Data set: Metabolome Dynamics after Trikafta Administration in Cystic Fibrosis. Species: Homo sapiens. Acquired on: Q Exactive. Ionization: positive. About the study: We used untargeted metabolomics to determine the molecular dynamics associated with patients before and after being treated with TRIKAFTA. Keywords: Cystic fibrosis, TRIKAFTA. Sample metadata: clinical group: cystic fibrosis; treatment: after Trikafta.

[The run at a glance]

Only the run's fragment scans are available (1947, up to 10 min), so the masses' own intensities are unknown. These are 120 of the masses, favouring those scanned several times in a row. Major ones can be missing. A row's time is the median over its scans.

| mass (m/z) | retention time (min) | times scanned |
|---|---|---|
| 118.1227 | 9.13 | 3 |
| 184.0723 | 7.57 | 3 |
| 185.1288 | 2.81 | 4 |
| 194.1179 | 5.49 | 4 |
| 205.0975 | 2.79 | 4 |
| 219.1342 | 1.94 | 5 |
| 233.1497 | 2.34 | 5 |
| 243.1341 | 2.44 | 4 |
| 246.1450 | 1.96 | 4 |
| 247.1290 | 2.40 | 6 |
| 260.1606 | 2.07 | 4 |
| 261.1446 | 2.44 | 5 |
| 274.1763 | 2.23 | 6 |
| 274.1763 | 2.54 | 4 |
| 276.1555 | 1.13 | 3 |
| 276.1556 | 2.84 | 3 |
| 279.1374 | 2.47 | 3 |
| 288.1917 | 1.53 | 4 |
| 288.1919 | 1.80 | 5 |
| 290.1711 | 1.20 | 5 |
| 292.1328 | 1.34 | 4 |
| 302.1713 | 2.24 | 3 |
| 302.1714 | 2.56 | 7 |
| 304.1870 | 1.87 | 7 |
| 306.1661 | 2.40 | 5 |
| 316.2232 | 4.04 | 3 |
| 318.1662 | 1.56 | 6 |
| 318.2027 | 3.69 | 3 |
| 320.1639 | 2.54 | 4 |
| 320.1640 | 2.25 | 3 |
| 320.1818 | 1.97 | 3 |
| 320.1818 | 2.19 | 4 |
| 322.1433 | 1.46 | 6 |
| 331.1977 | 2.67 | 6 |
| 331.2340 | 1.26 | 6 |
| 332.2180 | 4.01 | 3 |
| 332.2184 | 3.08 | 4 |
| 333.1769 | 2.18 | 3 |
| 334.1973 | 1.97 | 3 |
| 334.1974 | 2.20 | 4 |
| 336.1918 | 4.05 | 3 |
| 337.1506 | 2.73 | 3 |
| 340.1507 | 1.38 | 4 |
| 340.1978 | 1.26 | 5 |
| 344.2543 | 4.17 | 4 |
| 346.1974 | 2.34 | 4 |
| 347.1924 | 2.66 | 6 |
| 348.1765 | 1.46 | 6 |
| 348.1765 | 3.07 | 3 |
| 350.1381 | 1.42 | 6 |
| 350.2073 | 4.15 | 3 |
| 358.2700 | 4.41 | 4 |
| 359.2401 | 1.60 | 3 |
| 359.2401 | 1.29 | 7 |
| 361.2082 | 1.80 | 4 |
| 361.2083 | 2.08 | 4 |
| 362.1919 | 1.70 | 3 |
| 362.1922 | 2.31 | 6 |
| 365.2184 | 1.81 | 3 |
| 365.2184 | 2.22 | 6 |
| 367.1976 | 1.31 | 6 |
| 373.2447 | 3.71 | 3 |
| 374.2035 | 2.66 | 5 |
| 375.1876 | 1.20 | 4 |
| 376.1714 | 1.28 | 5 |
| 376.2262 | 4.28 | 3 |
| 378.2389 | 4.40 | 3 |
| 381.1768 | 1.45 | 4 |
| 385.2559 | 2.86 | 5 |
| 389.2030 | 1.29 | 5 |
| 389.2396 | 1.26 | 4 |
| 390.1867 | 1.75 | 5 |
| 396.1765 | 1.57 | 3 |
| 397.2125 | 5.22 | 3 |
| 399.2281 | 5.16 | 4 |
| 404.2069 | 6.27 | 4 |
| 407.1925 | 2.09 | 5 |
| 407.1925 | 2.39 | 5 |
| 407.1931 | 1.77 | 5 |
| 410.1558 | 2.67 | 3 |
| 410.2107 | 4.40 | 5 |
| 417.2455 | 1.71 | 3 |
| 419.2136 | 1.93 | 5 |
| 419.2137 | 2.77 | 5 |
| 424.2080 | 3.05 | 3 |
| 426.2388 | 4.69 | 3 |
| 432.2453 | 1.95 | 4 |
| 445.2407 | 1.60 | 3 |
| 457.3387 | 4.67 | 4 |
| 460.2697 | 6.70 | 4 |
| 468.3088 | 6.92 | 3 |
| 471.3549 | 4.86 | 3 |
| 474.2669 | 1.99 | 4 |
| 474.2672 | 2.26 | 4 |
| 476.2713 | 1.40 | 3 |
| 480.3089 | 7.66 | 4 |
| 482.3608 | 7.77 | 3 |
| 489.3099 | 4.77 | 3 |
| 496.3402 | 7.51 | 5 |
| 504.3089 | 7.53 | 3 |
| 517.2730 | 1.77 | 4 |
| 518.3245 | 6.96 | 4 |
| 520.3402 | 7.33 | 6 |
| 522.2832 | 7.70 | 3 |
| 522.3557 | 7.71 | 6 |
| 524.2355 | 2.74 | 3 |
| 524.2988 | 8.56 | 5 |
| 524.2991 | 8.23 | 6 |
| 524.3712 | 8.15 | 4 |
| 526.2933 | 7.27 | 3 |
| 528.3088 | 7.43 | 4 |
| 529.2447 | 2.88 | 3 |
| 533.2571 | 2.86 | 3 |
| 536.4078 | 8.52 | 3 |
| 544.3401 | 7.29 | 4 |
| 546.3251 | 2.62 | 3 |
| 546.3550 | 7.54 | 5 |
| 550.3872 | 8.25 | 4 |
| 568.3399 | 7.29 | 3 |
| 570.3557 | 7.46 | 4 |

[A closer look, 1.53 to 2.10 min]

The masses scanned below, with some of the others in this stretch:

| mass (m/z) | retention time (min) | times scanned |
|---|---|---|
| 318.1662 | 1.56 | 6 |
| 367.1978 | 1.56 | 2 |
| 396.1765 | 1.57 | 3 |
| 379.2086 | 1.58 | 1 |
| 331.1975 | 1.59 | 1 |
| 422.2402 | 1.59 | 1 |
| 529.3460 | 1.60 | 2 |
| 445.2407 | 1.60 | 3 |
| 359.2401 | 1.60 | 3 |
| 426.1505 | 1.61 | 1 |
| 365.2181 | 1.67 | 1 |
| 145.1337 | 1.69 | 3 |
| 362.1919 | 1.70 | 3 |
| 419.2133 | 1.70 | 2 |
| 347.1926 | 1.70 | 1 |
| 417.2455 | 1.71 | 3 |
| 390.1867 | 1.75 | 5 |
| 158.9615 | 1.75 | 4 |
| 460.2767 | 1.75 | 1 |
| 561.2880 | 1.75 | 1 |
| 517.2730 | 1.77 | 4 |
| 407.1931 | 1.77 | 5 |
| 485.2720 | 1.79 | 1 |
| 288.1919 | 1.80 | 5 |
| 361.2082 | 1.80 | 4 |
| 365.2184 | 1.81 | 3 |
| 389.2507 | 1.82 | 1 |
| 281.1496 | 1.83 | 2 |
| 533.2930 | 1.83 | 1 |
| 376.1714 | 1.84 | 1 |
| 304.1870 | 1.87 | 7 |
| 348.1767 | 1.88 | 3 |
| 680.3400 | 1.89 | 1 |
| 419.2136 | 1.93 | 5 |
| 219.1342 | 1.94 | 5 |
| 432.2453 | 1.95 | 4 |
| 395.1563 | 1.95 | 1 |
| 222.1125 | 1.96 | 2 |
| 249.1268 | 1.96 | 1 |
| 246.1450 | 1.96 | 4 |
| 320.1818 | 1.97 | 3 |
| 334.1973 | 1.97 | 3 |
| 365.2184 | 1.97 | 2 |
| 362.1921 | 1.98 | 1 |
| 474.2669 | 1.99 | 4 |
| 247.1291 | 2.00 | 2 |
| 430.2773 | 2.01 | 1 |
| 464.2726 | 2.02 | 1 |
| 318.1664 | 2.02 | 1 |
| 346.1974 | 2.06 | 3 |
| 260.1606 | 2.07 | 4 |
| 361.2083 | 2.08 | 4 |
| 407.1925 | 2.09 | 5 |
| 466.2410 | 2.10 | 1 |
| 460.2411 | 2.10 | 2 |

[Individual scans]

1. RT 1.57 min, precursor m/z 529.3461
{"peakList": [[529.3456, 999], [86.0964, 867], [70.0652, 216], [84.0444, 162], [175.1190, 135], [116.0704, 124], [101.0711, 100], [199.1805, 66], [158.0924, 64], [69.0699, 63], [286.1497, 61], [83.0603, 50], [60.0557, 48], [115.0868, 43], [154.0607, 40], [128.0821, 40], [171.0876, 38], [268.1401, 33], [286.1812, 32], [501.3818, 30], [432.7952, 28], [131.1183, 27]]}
C23H45N8O6+; most likely C23H44N8O6 as [M+H]+. No structure assigned. Confidence 0.95.
Peak formulas, by exact mass: 69.0699 C5H9+; 70.0652 C4H8N+; 83.0603 C4H7N2+; 84.0444 C4H6NO+; 86.0964 C5H12N+; 101.0711 C4H9N2O+; 115.0868 C5H11N2O+; 116.0704 C5H10NO2+; 128.0821 C5H10N3O+; 154.0607 C6H8N3O2+; 158.0924 C6H12N3O2+; 171.0876 C6H11N4O2+; 175.1190 C6H15N4O2+; 199.1805 C11H23N2O+; 529.3456 precursor

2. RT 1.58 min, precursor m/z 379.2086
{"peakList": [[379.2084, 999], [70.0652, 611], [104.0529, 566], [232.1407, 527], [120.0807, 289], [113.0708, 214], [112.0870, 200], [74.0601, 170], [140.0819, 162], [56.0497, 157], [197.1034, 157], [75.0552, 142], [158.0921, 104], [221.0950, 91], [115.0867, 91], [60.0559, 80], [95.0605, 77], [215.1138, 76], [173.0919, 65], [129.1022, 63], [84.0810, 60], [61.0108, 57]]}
Tentatively Gly-Arg-Phe, NCC(=O)NC(CCCN=C(N)N)C(=O)NC(Cc1ccccc1)C(=O)O or a related isomer (C17H26N6O4, [M+H]+). Confidence 0.67.
Peak formulas, by exact mass: 56.0497 C3H6N+; 70.0652 C4H8N+; 74.0601 C3H8NO+; 75.0552 C2H7N2O+; 84.0810 C5H10N+; 95.0605 C5H7N2+; 112.0870 C5H10N3+; 113.0708 C5H9N2O+; 115.0867 C5H11N2O+; 120.0807 C8H10N+; 129.1022 C6H13N2O+; 140.0819 C6H10N3O+; 158.0921 C6H12N3O2+; 173.0919 C7H13N2O3+; 197.1034 C8H13N4O2+ (loss of C9H14N2O2); 215.1138 C8H15N4O3+ (loss of C9H12N2O); 221.0950 C14H11N3+•; 232.1407 C8H18N5O3+ (loss of C9H9NO); 379.2084 precursor

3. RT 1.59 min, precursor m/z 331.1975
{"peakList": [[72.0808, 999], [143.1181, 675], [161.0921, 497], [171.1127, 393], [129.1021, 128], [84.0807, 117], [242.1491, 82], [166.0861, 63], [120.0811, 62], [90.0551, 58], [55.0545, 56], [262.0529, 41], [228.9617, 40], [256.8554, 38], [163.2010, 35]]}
C14H27N4O5+; most likely C14H26N4O5 as [M+H]+. No structure assigned. Confidence 0.99. Likely class: Polypeptides.
Peak formulas, by exact mass: 55.0545 C4H7+; 72.0808 C4H10N+; 84.0807 C5H10N+; 90.0551 C3H8NO2+; 120.0811 C8H10N+; 129.1021 C6H13N2O+; 143.1181 C7H15N2O+ (loss of C7H12N2O4); 161.0921 C6H13N2O3+ (loss of C8H14N2O2); 166.0861 C9H12NO2+ (loss of C5H15N3O3); 171.1127 C8H15N2O2+ (loss of C6H12N2O3); 242.1491 C11H20N3O3+ (loss of C3H7NO2)
Candidates for C14H26N4O5 [M+H]+, with the chance of each: CC(N)C(=O)NC(C(=O)NC(C)C(=O)NC(C)C(=O)O)C(C)C (in silico): 20%; CC(NC(=O)C(C)NC(=O)C(C)NC(=O)C(N)C(C)C)C(=O)O (in silico): 3%; none of these: 77%

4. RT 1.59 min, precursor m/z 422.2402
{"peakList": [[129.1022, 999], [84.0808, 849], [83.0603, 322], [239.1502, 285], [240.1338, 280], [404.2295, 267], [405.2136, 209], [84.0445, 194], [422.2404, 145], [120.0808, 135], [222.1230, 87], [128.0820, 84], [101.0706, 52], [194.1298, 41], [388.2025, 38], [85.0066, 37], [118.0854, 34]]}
Tentatively Gln-Lys-Phe, NCCCCC(NC(=O)C(N)CCC(N)=O)C(=O)NC(Cc1ccccc1)C(=O)O or a related isomer (C20H31N5O5, [M+H]+). Confidence 0.61. Likely class: Polypeptides.
Peak formulas, by exact mass: 83.0603 C4H7N2+; 84.0445 C4H6NO+; 84.0808 C5H10N+; 101.0706 C4H9N2O+; 120.0808 C8H10N+; 128.0820 C5H10N3O+; 129.1022 C6H13N2O+; 222.1230 C11H16N3O2+; 239.1502 C11H19N4O2+ (loss of C9H13NO3); 240.1338 C11H18N3O3+ (loss of C9H14N2O2); 404.2295 C20H30N5O4+ (loss of H2O); 405.2136 C20H29N4O5+ (loss of NH3); 422.2404 precursor

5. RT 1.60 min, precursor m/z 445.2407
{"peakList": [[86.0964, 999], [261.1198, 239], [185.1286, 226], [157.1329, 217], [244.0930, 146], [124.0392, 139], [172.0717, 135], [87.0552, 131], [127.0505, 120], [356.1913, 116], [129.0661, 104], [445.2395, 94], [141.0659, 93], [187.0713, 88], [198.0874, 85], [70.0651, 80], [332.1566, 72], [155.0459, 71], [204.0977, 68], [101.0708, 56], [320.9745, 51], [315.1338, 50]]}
C18H33N6O7+; most likely C18H32N6O7 as [M+H]+. No structure assigned. Confidence 0.99.
Peak formulas, by exact mass: 70.0651 C4H8N+; 86.0964 C5H12N+; 87.0552 C3H7N2O+; 101.0708 C4H9N2O+; 124.0392 C6H6NO2+; 127.0505 C5H7N2O2+; 129.0661 C5H9N2O2+; 141.0659 C6H9N2O2+; 155.0459 C6H7N2O3+; 157.1329 C8H17N2O+; 172.0717 C6H10N3O3+; 185.1286 C9H17N2O2+; 187.0713 C7H11N2O4+; 198.0874 C8H12N3O3+; 204.0977 C7H14N3O4+; 244.0930 C9H14N3O5+; 261.1198 C9H17N4O5+ (loss of C9H16N2O2); 332.1566 C12H22N5O6+ (loss of C6H11NO); 445.2395 precursor

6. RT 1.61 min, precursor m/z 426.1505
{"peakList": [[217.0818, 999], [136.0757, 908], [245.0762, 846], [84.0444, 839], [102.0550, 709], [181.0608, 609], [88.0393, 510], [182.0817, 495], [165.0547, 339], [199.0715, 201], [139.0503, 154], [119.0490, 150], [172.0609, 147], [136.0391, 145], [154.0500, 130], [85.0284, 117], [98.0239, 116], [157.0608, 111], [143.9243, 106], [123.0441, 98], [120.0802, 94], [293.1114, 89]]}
Tentatively Asp-Glu-Tyr, NC(CC(=O)O)C(=O)NC(CCC(=O)O)C(=O)NC(Cc1ccc(O)cc1)C(=O)O or a related isomer (C18H23N3O9, [M+H]+). Confidence 0.54. Likely class: Polypeptides.
Peak formulas, by exact mass: 84.0444 C4H6NO+; 85.0284 C4H5O2+; 88.0393 C3H6NO2+; 98.0239 C4H4NO2+; 102.0550 C4H8NO2+; 119.0490 C8H7O+; 120.0802 C8H10N+; 123.0441 C7H7O2+; 136.0391 C7H6NO2+; 136.0757 C8H10NO+; 139.0503 C6H7N2O2+; 154.0500 C7H8NO3+; 157.0608 C6H9N2O3+; 165.0547 C9H9O3+; 172.0609 C7H10NO4+; 181.0608 C8H9N2O3+; 182.0817 C9H12NO3+; 199.0715 C8H11N2O4+; 217.0818 C8H13N2O5+; 245.0762 C9H13N2O6+ (loss of C9H11NO3)

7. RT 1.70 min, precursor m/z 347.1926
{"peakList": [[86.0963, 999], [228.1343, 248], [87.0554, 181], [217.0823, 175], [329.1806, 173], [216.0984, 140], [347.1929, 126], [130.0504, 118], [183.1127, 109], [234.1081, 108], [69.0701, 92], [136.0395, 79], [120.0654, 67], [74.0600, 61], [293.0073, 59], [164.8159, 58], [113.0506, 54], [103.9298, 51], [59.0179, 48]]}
Tentatively Ile-Asn-Thr, CCC(C)C(N)C(=O)NC(CC(N)=O)C(=O)NC(C(=O)O)C(C)O or a related isomer (C14H26N4O6, [M+H]+). Confidence 0.52.
Peak formulas, by exact mass: 69.0701 C5H9+; 74.0600 C3H8NO+; 86.0963 C5H12N+; 87.0554 C3H7N2O+; 120.0654 C4H10NO3+; 130.0504 C5H8NO3+; 136.0395 C7H6NO2+; 183.1127 C9H15N2O2+ (loss of C5H12N2O4); 216.0984 C8H14N3O4+ (loss of C6H13NO2); 217.0823 C8H13N2O5+ (loss of C6H14N2O); 228.1343 C10H18N3O3+ (loss of C4H9NO3); 234.1081 C8H16N3O5+ (loss of C6H11NO); 347.1929 precursor
Candidates for C14H26N4O6 [M+H]+, with the chance of each: Ile-Asn-Thr, CCC(C)C(N)C(=O)NC(CC(N)=O)C(=O)NC(C(=O)O)C(C)O: 42%; Leu-Asn-Thr, CC(C)CC(N)C(=O)NC(CC(N)=O)C(=O)NC(C(=O)O)C(C)O: 7%; none of these: 51%

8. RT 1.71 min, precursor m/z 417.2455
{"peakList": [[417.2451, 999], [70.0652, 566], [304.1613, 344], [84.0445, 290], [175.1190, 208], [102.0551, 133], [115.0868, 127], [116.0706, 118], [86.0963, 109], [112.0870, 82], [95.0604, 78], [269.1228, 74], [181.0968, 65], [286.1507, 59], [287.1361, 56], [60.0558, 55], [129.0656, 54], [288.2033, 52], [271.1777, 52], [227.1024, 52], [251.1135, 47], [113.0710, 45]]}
Tentatively Glu-Arg-Leu, CC(C)CC(NC(=O)C(CCCN=C(N)N)NC(=O)C(N)CCC(=O)O)C(=O)O or a related isomer (C17H32N6O6, [M+H]+). Confidence 0.51.
Peak formulas, by exact mass: 70.0652 C4H8N+; 84.0445 C4H6NO+; 86.0963 C5H12N+; 95.0604 C5H7N2+; 102.0551 C4H8NO2+; 112.0870 C5H10N3+; 113.0710 C5H9N2O+; 115.0868 C5H11N2O+; 116.0706 C5H10NO2+; 129.0656 C5H9N2O2+; 175.1190 C6H15N4O2+; 181.0968 C9H13N2O2+; 227.1024 C10H15N2O4+ (loss of C7H18N4O2); 286.1507 C11H20N5O4+ (loss of C6H13NO2); 288.2033 C12H26N5O3+ (loss of C5H7NO3); 304.1613 C11H22N5O5+ (loss of C6H11NO); 417.2451 precursor

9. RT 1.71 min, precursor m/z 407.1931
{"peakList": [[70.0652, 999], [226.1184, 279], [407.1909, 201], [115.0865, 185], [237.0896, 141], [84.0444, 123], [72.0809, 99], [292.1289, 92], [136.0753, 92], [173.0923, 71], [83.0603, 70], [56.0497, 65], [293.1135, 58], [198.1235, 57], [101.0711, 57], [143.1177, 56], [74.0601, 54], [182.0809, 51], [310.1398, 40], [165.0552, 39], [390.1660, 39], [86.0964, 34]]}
[M+H]+ of C19H26N4O6; probably Pro-Gln-Tyr, NC(=O)CCC(NC(=O)C1CCCN1)C(=O)NC(Cc1ccc(O)cc1)C(=O)O or a near isomer. Confidence 0.73.
Peak formulas, by exact mass: 56.0497 C3H6N+; 70.0652 C4H8N+; 72.0809 C4H10N+; 74.0601 C3H8NO+; 83.0603 C4H7N2+; 84.0444 C4H6NO+; 101.0711 C4H9N2O+; 115.0865 C5H11N2O+; 136.0753 C8H10NO+; 143.1177 C7H15N2O+; 173.0923 C7H13N2O3+; 182.0809 C9H12NO3+; 198.1235 C9H16N3O2+; 226.1184 C10H16N3O3+ (loss of C9H11NO3); 292.1289 C14H18N3O4+ (loss of C5H9NO2); 293.1135 C14H17N2O5+ (loss of C5H10N2O); 407.1909 precursor

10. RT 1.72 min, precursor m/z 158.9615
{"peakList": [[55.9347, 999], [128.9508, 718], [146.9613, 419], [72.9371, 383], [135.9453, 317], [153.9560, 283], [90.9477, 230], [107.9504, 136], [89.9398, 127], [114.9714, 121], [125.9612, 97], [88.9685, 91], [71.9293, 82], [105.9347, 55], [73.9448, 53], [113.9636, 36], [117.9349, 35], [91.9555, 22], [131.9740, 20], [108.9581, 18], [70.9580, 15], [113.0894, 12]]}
Likely salt cluster ion. Confidence 0.80.

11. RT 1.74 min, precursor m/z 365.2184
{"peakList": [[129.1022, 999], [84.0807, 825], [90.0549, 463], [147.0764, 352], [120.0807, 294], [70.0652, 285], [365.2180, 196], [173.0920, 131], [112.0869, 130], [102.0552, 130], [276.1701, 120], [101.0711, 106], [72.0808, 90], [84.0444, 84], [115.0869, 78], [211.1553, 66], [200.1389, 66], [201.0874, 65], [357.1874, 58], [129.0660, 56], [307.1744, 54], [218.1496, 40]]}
Tentatively Lys-Ala-Phe, CC(NC(=O)C(N)CCCCN)C(=O)NC(Cc1ccccc1)C(=O)O or a related isomer (C18H28N4O4, [M+H]+). Confidence 0.56.
Peak formulas, by exact mass: 70.0652 C4H8N+; 72.0808 C4H10N+; 84.0444 C4H6NO+; 84.0807 C5H10N+; 90.0549 C3H8NO2+; 101.0711 C4H9N2O+; 102.0552 C4H8NO2+; 112.0869 C5H10N3+; 115.0869 C5H11N2O+; 120.0807 C8H10N+; 129.0660 C5H9N2O2+; 129.1022 C6H13N2O+; 147.0764 C5H11N2O3+; 173.0920 C7H13N2O3+ (loss of C11H16N2O); 200.1389 C9H18N3O2+ (loss of C9H11NO2); 201.0874 C8H13N2O4+ (loss of C10H16N2); 211.1553 C10H19N4O+ (loss of C8H10O3); 276.1701 C15H22N3O2+ (loss of C3H7NO2); 365.2180 precursor

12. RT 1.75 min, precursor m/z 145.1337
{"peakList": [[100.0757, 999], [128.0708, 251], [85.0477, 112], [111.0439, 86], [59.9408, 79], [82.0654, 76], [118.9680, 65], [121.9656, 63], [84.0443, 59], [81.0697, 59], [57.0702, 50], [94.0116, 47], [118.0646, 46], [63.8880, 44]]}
C7H17N2O+; most likely C7H16N2O as [M+H]+. No structure assigned. Confidence 0.77.
Peak formulas, by exact mass: 57.0702 C4H9+ (loss of C3H8N2O); 81.0697 C6H9+; 82.0654 C5H8N+; 100.0757 C5H10NO+ (loss of C2H7N)

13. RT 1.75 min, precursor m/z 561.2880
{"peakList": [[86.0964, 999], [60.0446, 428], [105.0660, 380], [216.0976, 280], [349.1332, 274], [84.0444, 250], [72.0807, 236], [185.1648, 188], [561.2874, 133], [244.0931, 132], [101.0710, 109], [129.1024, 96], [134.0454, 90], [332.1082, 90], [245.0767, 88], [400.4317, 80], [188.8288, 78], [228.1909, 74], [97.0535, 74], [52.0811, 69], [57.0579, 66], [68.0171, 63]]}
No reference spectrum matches. No formula scored well. By mass alone: 129.1024 C6H13N2O+, 105.0660 C3H9N2O2+, 101.0710 C4H9N2O+, 86.0964 C5H12N+, 84.0444 C4H6NO+, 72.0807 C4H10N+, 60.0446 C2H6NO+. Often a marker: 86.0964 (leucine or isoleucine immonium), 84.0444 (glutamate or glutamine fragment); isomers are possible.

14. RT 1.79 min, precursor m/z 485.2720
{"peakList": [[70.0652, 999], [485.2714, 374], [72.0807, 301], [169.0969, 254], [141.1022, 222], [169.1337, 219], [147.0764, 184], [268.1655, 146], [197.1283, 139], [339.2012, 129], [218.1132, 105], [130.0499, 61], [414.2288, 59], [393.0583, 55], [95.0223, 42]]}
Ion formula probably C21H37N6O7+. This ion alone may not settle the call. Confidence 0.77.
Peak formulas, by exact mass: 70.0652 C4H8N+; 72.0807 C4H10N+; 130.0499 C5H8NO3+; 141.1022 C7H13N2O+; 147.0764 C5H11N2O3+; 169.0969 C8H13N2O2+; 169.1337 C9H17N2O+; 197.1283 C10H17N2O2+; 218.1132 C8H16N3O4+; 268.1655 C13H22N3O3+; 485.2714 precursor

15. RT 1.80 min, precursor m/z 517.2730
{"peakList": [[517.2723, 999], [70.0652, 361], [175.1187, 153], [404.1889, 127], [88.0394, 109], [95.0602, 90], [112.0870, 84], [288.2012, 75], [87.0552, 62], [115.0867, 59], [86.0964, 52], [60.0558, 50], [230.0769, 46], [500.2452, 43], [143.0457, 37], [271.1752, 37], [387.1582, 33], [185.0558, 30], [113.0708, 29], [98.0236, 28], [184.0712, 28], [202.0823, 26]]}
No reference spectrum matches. Tentative formulas, best first: C20H37N8O8+, score 0.29. Losses from the precursor: NH3 to 500.2452. By mass alone: 143.0457 C5H7N2O3+, 115.0867 C5H11N2O+, 113.0708 C5H9N2O+, 112.0870 C5H10N3+, 98.0236 C4H4NO2+, 95.0602 C5H7N2+, 88.0394 C3H6NO2+, 87.0552 C3H7N2O+, 86.0964 C5H12N+, 70.0652 C4H8N+. Often a marker: 70.0652 (proline immonium); isomers are possible.

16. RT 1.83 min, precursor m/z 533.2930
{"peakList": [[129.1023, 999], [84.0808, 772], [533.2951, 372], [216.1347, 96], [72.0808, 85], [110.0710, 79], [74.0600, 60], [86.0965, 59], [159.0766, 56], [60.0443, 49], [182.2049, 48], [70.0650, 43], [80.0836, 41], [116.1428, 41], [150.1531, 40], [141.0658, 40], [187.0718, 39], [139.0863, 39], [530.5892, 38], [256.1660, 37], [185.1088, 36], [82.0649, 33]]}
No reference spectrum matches. No formula scored well. By mass alone: 159.0766 C6H11N2O3+, 129.1023 C6H13N2O+, 110.0710 C5H8N3+, 86.0965 C5H12N+, 84.0808 C5H10N+, 74.0600 C3H8NO+, 72.0808 C4H10N+. Often a marker: 84.0808 (lysine or pipecolate immonium); isomers are possible.

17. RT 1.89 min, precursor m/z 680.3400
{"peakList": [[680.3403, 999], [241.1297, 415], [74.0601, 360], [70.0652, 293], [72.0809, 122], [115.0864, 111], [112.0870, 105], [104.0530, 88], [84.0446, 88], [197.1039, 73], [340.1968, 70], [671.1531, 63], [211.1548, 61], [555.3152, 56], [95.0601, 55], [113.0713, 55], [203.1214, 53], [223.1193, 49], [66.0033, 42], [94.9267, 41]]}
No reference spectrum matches. No formula scored well. By mass alone: 115.0864 C5H11N2O+, 113.0713 C5H9N2O+, 112.0870 C5H10N3+, 95.0601 C5H7N2+, 84.0446 C4H6NO+, 74.0601 C3H8NO+, 72.0809 C4H10N+, 70.0652 C4H8N+. Often a marker: 84.0446 (glutamate or glutamine fragment), 70.0652 (proline immonium); isomers are possible.

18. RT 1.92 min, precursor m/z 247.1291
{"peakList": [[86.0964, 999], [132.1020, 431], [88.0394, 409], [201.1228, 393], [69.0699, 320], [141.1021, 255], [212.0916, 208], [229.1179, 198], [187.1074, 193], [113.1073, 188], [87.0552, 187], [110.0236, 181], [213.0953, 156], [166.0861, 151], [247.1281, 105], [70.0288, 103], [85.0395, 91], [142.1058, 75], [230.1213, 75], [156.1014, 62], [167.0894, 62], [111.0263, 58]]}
C10H19N2O5+; most likely C10H18N2O5 as [M+H]+. No structure assigned. Confidence 1.00.
Peak formulas, by exact mass: 69.0699 C5H9+ (loss of C5H10N2O5); 70.0288 C3H4NO+ (loss of C7H15NO4); 85.0395 C3H5N2O+ (loss of C7H14O4); 86.0964 C5H12N+ (loss of C5H7NO5); 87.0552 C3H7N2O+ (loss of C7H12O4); 88.0394 C3H6NO2+ (loss of C7H13NO3); 110.0236 C5H4NO2+; 113.1073 C6H13N2+ (loss of C4H6O5); 132.1020 C6H14NO2+ (loss of C4H5NO3); 141.1021 C7H13N2O+ (loss of C3H6O4); 156.1014 C8H14NO2+ (loss of C2H5NO3); 166.0861 C9H12NO2+; 187.1074 C8H15N2O3+ (loss of C2H4O2); 201.1228 C9H17N2O3+ (loss of CH2O2); 212.0916 C10H14NO4+ (loss of H2O + NH3); 229.1179 C10H17N2O4+ (loss of H2O); 247.1281 precursor
Candidates for C10H18N2O5 [M+H]+, with the chance of each: Asp-Ile, CCC(C)C(NC(=O)C(N)CC(=O)O)C(=O)O: 23%; aspartylleucine, CC(C)CC(NC(=O)C(N)CC(=O)O)C(=O)O: 15%; none of these: 62%

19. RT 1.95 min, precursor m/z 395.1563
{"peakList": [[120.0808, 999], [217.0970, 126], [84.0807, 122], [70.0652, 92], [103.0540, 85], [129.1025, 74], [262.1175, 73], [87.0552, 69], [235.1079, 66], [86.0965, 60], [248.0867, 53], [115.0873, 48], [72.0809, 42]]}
[M+H]+ of C17H22N4O7; probably Asp-Phe-Asn, NC(=O)CC(NC(=O)C(Cc1ccccc1)NC(=O)C(N)CC(=O)O)C(=O)O or a near isomer. A better scan would help confirm this. Confidence 0.70.
Peak formulas, by exact mass: 70.0652 C4H8N+; 72.0809 C4H10N+; 84.0807 C5H10N+; 86.0965 C5H12N+; 87.0552 C3H7N2O+; 103.0540 C8H7+; 115.0873 C5H11N2O+; 120.0808 C8H10N+; 129.1025 C6H13N2O+; 217.0970 C12H13N2O2+ (loss of C5H10N2O5); 235.1079 C12H15N2O3+ (loss of C5H8N2O4)

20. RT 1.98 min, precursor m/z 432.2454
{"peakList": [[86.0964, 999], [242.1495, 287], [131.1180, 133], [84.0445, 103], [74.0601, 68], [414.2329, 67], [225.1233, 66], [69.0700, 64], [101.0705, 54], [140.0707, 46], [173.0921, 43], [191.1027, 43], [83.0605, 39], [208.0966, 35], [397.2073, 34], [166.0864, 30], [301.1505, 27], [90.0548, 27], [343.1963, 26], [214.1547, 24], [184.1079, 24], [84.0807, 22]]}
C18H34N5O7+; most likely C18H33N5O7 as [M+H]+. No structure assigned. Confidence 1.00.
Peak formulas, by exact mass: 69.0700 C5H9+; 74.0601 C3H8NO+; 84.0445 C4H6NO+; 86.0964 C5H12N+; 101.0705 C4H9N2O+; 131.1180 C6H15N2O+; 140.0707 C7H10NO2+; 173.0921 C7H13N2O3+; 191.1027 C7H15N2O4+; 225.1233 C11H17N2O3+; 242.1495 C11H20N3O3+ (loss of C7H14N2O4)

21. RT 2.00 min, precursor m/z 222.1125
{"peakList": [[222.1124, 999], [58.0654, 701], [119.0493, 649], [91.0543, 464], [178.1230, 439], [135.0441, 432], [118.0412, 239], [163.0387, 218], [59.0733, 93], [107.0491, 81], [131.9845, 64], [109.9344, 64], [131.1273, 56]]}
Composition C12H16NO3+; not identified further. Confidence 1.00.
Peak formulas, by exact mass: 58.0654 C3H8N+ (loss of C9H8O3); 91.0543 C7H7+ (loss of C5H9NO3); 107.0491 C7H7O+ (loss of C5H9NO2); 118.0412 C8H6O+•; 119.0493 C8H7O+ (loss of C4H9NO2); 135.0441 C8H7O2+ (loss of C4H9NO); 163.0387 C9H7O3+ (loss of C3H9N); 178.1230 C11H16NO+ (loss of CO2); 222.1124 precursor

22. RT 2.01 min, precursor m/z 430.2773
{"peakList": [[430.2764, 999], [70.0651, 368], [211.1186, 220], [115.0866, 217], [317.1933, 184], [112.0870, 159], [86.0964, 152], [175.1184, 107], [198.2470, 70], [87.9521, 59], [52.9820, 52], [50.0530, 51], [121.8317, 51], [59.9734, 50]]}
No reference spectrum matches. No formula scored well. By mass alone: 115.0866 C5H11N2O+, 112.0870 C5H10N3+, 86.0964 C5H12N+, 70.0651 C4H8N+. Often a marker: 86.0964 (leucine or isoleucine immonium), 70.0651 (proline immonium); isomers are possible.

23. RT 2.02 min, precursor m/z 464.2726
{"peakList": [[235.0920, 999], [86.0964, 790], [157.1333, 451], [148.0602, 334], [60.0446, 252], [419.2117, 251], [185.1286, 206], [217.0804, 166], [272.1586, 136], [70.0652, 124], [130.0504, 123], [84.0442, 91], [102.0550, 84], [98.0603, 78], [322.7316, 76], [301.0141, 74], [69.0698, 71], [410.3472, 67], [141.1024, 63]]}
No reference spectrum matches. No formula scored well. By mass alone: 157.1333 C8H17N2O+, 148.0602 C5H10NO4+, 141.1024 C7H13N2O+, 130.0504 C5H8NO3+, 102.0550 C4H8NO2+, 98.0603 C5H8NO+, 86.0964 C5H12N+, 84.0442 C4H6NO+, 70.0652 C4H8N+, 69.0698 C5H9+, 60.0446 C2H6NO+. Often a marker: 86.0964 (leucine or isoleucine immonium); isomers are possible.

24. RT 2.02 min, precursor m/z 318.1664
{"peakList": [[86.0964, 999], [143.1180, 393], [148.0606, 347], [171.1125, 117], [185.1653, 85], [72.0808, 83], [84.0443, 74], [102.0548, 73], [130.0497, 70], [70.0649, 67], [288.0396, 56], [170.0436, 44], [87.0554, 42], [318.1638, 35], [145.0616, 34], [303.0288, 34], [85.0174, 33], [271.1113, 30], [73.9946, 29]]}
Tentatively Leu-Gly-Glu, CC(C)CC(N)C(=O)NCC(=O)NC(CCC(=O)O)C(=O)O or a related isomer (C13H23N3O6, [M+H]+). Confidence 0.51.
Peak formulas, by exact mass: 70.0649 C4H8N+; 72.0808 C4H10N+; 84.0443 C4H6NO+; 86.0964 C5H12N+; 87.0554 C3H7N2O+; 102.0548 C4H8NO2+; 130.0497 C5H8NO3+ (loss of C8H16N2O3); 143.1180 C7H15N2O+ (loss of C6H9NO5); 148.0606 C5H10NO4+ (loss of C8H14N2O2); 171.1125 C8H15N2O2+ (loss of C5H9NO4); 185.1653 C10H21N2O+ (loss of C3H3NO5); 318.1638 precursor

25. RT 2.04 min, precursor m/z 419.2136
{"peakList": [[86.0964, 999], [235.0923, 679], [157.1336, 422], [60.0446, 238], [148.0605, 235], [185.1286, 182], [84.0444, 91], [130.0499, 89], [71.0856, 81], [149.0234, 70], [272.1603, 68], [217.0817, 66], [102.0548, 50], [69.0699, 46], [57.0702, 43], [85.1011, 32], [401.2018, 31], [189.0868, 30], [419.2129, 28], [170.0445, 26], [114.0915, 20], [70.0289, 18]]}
C17H31N4O8+; most likely C17H30N4O8 as [M+H]+. No structure assigned. Confidence 1.00.
Peak formulas, by exact mass: 57.0702 C4H9+; 60.0446 C2H6NO+; 69.0699 C5H9+; 71.0856 C5H11+; 84.0444 C4H6NO+; 86.0964 C5H12N+; 102.0548 C4H8NO2+; 130.0499 C5H8NO3+; 148.0605 C5H10NO4+; 149.0234 C8H5O3+; 157.1336 C8H17N2O+; 185.1286 C9H17N2O2+; 217.0817 C8H13N2O5+; 235.0923 C8H15N2O6+ (loss of C9H16N2O2); 272.1603 C12H22N3O4+ (loss of C5H9NO4); 419.2129 precursor
Candidates for C17H30N4O8 [M+H]+, with the chance of each: CCC(C)C(NC(=O)C(C)N)C(=O)NC(CO)C(=O)NC(CCC(=O)O)C(=O)O (in silico): 12%; none of these: 88%

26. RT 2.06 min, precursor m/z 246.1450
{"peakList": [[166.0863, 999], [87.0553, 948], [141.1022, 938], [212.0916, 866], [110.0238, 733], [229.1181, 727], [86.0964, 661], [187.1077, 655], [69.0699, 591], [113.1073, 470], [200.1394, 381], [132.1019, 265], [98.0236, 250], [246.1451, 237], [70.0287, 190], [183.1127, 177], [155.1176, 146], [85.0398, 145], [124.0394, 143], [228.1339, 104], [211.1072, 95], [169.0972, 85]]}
C10H20N3O4+; most likely C10H19N3O4 as [M+H]+. No structure assigned. Confidence 1.00. Likely class: Carboxylic acids and derivatives.
Peak formulas, by exact mass: 69.0699 C5H9+ (loss of C5H11N3O4); 70.0287 C3H4NO+ (loss of C7H16N2O3); 85.0398 C3H5N2O+ (loss of C7H15NO3); 86.0964 C5H12N+ (loss of C5H8N2O4); 87.0553 C3H7N2O+ (loss of C7H13NO3); 98.0236 C4H4NO2+ (loss of C6H16N2O2); 110.0238 C5H4NO2+; 113.1073 C6H13N2+ (loss of C4H7NO4); 124.0394 C6H6NO2+; 132.1019 C6H14NO2+ (loss of C4H6N2O2); 141.1022 C7H13N2O+ (loss of C3H7NO3); 155.1176 C8H15N2O+ (loss of C2H5NO3); 166.0863 C9H12NO2+; 169.0972 C8H13N2O2+ (loss of C2H7NO2); 183.1127 C9H15N2O2+ (loss of CH5NO2); 187.1077 C8H15N2O3+ (loss of C2H5NO); 200.1394 C9H18N3O2+ (loss of CH2O2); 211.1072 C10H15N2O3+ (loss of H2O + NH3); 228.1339 C10H18N3O3+ (loss of H2O); 229.1181 C10H17N2O4+ (loss of NH3); 246.1451 precursor
Candidates for C10H19N3O4 [M+H]+, with the chance of each: Asparaginyl-Isoleucine, CCC(C)C(NC(=O)C(N)CC(N)=O)C(=O)O: 18%; Asn-Leu, CC(C)CC(NC(=O)C(N)CC(N)=O)C(=O)O: 4%; none of these: 78%

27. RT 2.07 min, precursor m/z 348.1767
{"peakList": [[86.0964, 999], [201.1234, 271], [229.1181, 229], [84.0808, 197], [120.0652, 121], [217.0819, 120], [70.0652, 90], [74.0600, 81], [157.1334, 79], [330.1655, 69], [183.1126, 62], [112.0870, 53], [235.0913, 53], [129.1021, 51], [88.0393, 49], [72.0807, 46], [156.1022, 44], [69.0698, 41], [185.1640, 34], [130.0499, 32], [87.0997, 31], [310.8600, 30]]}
Tentatively Ile-Asp-Thr, CCC(C)C(N)C(=O)NC(CC(=O)O)C(=O)NC(C(=O)O)C(C)O or a related isomer (C14H25N3O7, [M+H]+). Confidence 0.52.
Peak formulas, by exact mass: 69.0698 C5H9+; 70.0652 C4H8N+; 72.0807 C4H10N+; 74.0600 C3H8NO+; 84.0808 C5H10N+; 86.0964 C5H12N+; 88.0393 C3H6NO2+; 112.0870 C5H10N3+; 120.0652 C4H10NO3+; 129.1021 C6H13N2O+; 156.1022 C8H14NO2+ (loss of C6H12N2O5); 157.1334 C8H17N2O+ (loss of C6H9NO6); 183.1126 C9H15N2O2+ (loss of C5H11NO5); 201.1234 C9H17N2O3+ (loss of C5H9NO4); 217.0819 C8H13N2O5+ (loss of C6H13NO2); 229.1181 C10H17N2O4+ (loss of C4H9NO3); 330.1655 C14H24N3O6+ (loss of H2O)
Candidates for C14H25N3O7 [M+H]+, with the chance of each: Ile-Asp-Thr, CCC(C)C(N)C(=O)NC(CC(=O)O)C(=O)NC(C(=O)O)C(C)O: 35%; Leu-Asp-Thr, CC(C)CC(N)C(=O)NC(CC(=O)O)C(=O)NC(C(=O)O)C(C)O: 5%; none of these: 60%

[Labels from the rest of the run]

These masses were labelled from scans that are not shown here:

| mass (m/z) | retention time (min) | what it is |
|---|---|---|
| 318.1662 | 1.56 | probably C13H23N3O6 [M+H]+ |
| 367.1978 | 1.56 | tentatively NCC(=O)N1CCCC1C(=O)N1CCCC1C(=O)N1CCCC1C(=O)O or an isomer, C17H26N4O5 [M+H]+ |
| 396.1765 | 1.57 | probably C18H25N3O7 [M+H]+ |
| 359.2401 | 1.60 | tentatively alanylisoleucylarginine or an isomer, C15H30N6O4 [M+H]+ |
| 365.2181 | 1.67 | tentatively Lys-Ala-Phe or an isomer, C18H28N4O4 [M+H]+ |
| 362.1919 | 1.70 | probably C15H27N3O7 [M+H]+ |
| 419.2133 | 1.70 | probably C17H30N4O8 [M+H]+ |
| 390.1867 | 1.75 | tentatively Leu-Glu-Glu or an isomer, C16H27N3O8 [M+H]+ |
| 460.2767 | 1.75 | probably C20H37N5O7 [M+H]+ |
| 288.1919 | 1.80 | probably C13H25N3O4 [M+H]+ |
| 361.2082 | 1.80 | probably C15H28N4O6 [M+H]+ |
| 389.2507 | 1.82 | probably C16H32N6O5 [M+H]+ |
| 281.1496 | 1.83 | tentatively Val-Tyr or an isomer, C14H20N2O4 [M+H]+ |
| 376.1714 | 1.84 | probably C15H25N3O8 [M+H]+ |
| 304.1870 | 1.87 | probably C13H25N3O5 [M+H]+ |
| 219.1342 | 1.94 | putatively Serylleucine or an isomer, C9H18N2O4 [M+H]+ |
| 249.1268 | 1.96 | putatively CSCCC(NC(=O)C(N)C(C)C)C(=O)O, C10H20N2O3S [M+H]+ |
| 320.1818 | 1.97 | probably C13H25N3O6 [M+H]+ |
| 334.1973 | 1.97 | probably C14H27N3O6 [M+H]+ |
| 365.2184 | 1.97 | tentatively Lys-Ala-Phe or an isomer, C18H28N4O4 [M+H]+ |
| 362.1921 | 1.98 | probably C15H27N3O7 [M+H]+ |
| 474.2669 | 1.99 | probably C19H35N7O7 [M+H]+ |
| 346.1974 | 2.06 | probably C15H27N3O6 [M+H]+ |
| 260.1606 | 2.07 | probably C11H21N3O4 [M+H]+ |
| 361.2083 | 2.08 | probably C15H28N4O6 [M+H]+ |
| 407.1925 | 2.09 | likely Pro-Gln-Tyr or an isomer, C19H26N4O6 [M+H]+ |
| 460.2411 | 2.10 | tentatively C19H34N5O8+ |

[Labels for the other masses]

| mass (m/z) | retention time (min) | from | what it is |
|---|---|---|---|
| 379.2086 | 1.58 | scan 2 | tentatively Gly-Arg-Phe or an isomer, C17H26N6O4 [M+H]+ |
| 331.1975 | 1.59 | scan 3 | probably C14H26N4O5 [M+H]+ |
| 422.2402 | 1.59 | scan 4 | tentatively Gln-Lys-Phe or an isomer, C20H31N5O5 [M+H]+ |
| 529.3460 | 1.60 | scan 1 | probably C23H44N8O6 [M+H]+ |
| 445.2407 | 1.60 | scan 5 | probably C18H32N6O7 [M+H]+ |
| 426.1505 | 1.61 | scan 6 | tentatively Asp-Glu-Tyr or an isomer, C18H23N3O9 [M+H]+ |
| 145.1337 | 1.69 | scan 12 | probably C7H16N2O [M+H]+ |
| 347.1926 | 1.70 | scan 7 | tentatively Ile-Asn-Thr or an isomer, C14H26N4O6 [M+H]+ |
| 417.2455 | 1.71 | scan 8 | tentatively Glu-Arg-Leu or an isomer, C17H32N6O6 [M+H]+ |
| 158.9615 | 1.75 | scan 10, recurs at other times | probably a salt cluster ion (perhaps background, or a peak's tail) |
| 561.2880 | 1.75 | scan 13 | no label |
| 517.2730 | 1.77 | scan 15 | no label |
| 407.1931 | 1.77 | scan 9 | likely Pro-Gln-Tyr or an isomer, C19H26N4O6 [M+H]+ |
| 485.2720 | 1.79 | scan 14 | tentatively C21H37N6O7+ |
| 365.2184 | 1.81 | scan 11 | tentatively Lys-Ala-Phe or an isomer, C18H28N4O4 [M+H]+ |
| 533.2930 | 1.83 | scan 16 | no label |
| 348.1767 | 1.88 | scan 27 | tentatively Ile-Asp-Thr or an isomer, C14H25N3O7 [M+H]+ |
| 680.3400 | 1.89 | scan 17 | no label |
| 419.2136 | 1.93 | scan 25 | probably C17H30N4O8 [M+H]+ |
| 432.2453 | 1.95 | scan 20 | probably C18H33N5O7 [M+H]+ |
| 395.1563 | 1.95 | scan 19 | likely Asp-Phe-Asn or an isomer, C17H22N4O7 [M+H]+ |
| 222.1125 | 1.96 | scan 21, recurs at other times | C12H16NO3+ (perhaps background, or a peak's tail) |
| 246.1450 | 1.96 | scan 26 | probably C10H19N3O4 [M+H]+ |
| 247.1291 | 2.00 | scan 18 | probably C10H18N2O5 [M+H]+ |
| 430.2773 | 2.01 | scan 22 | no label |
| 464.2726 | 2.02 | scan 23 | no label |
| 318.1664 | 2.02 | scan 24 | tentatively Leu-Gly-Glu or an isomer, C13H23N3O6 [M+H]+ |
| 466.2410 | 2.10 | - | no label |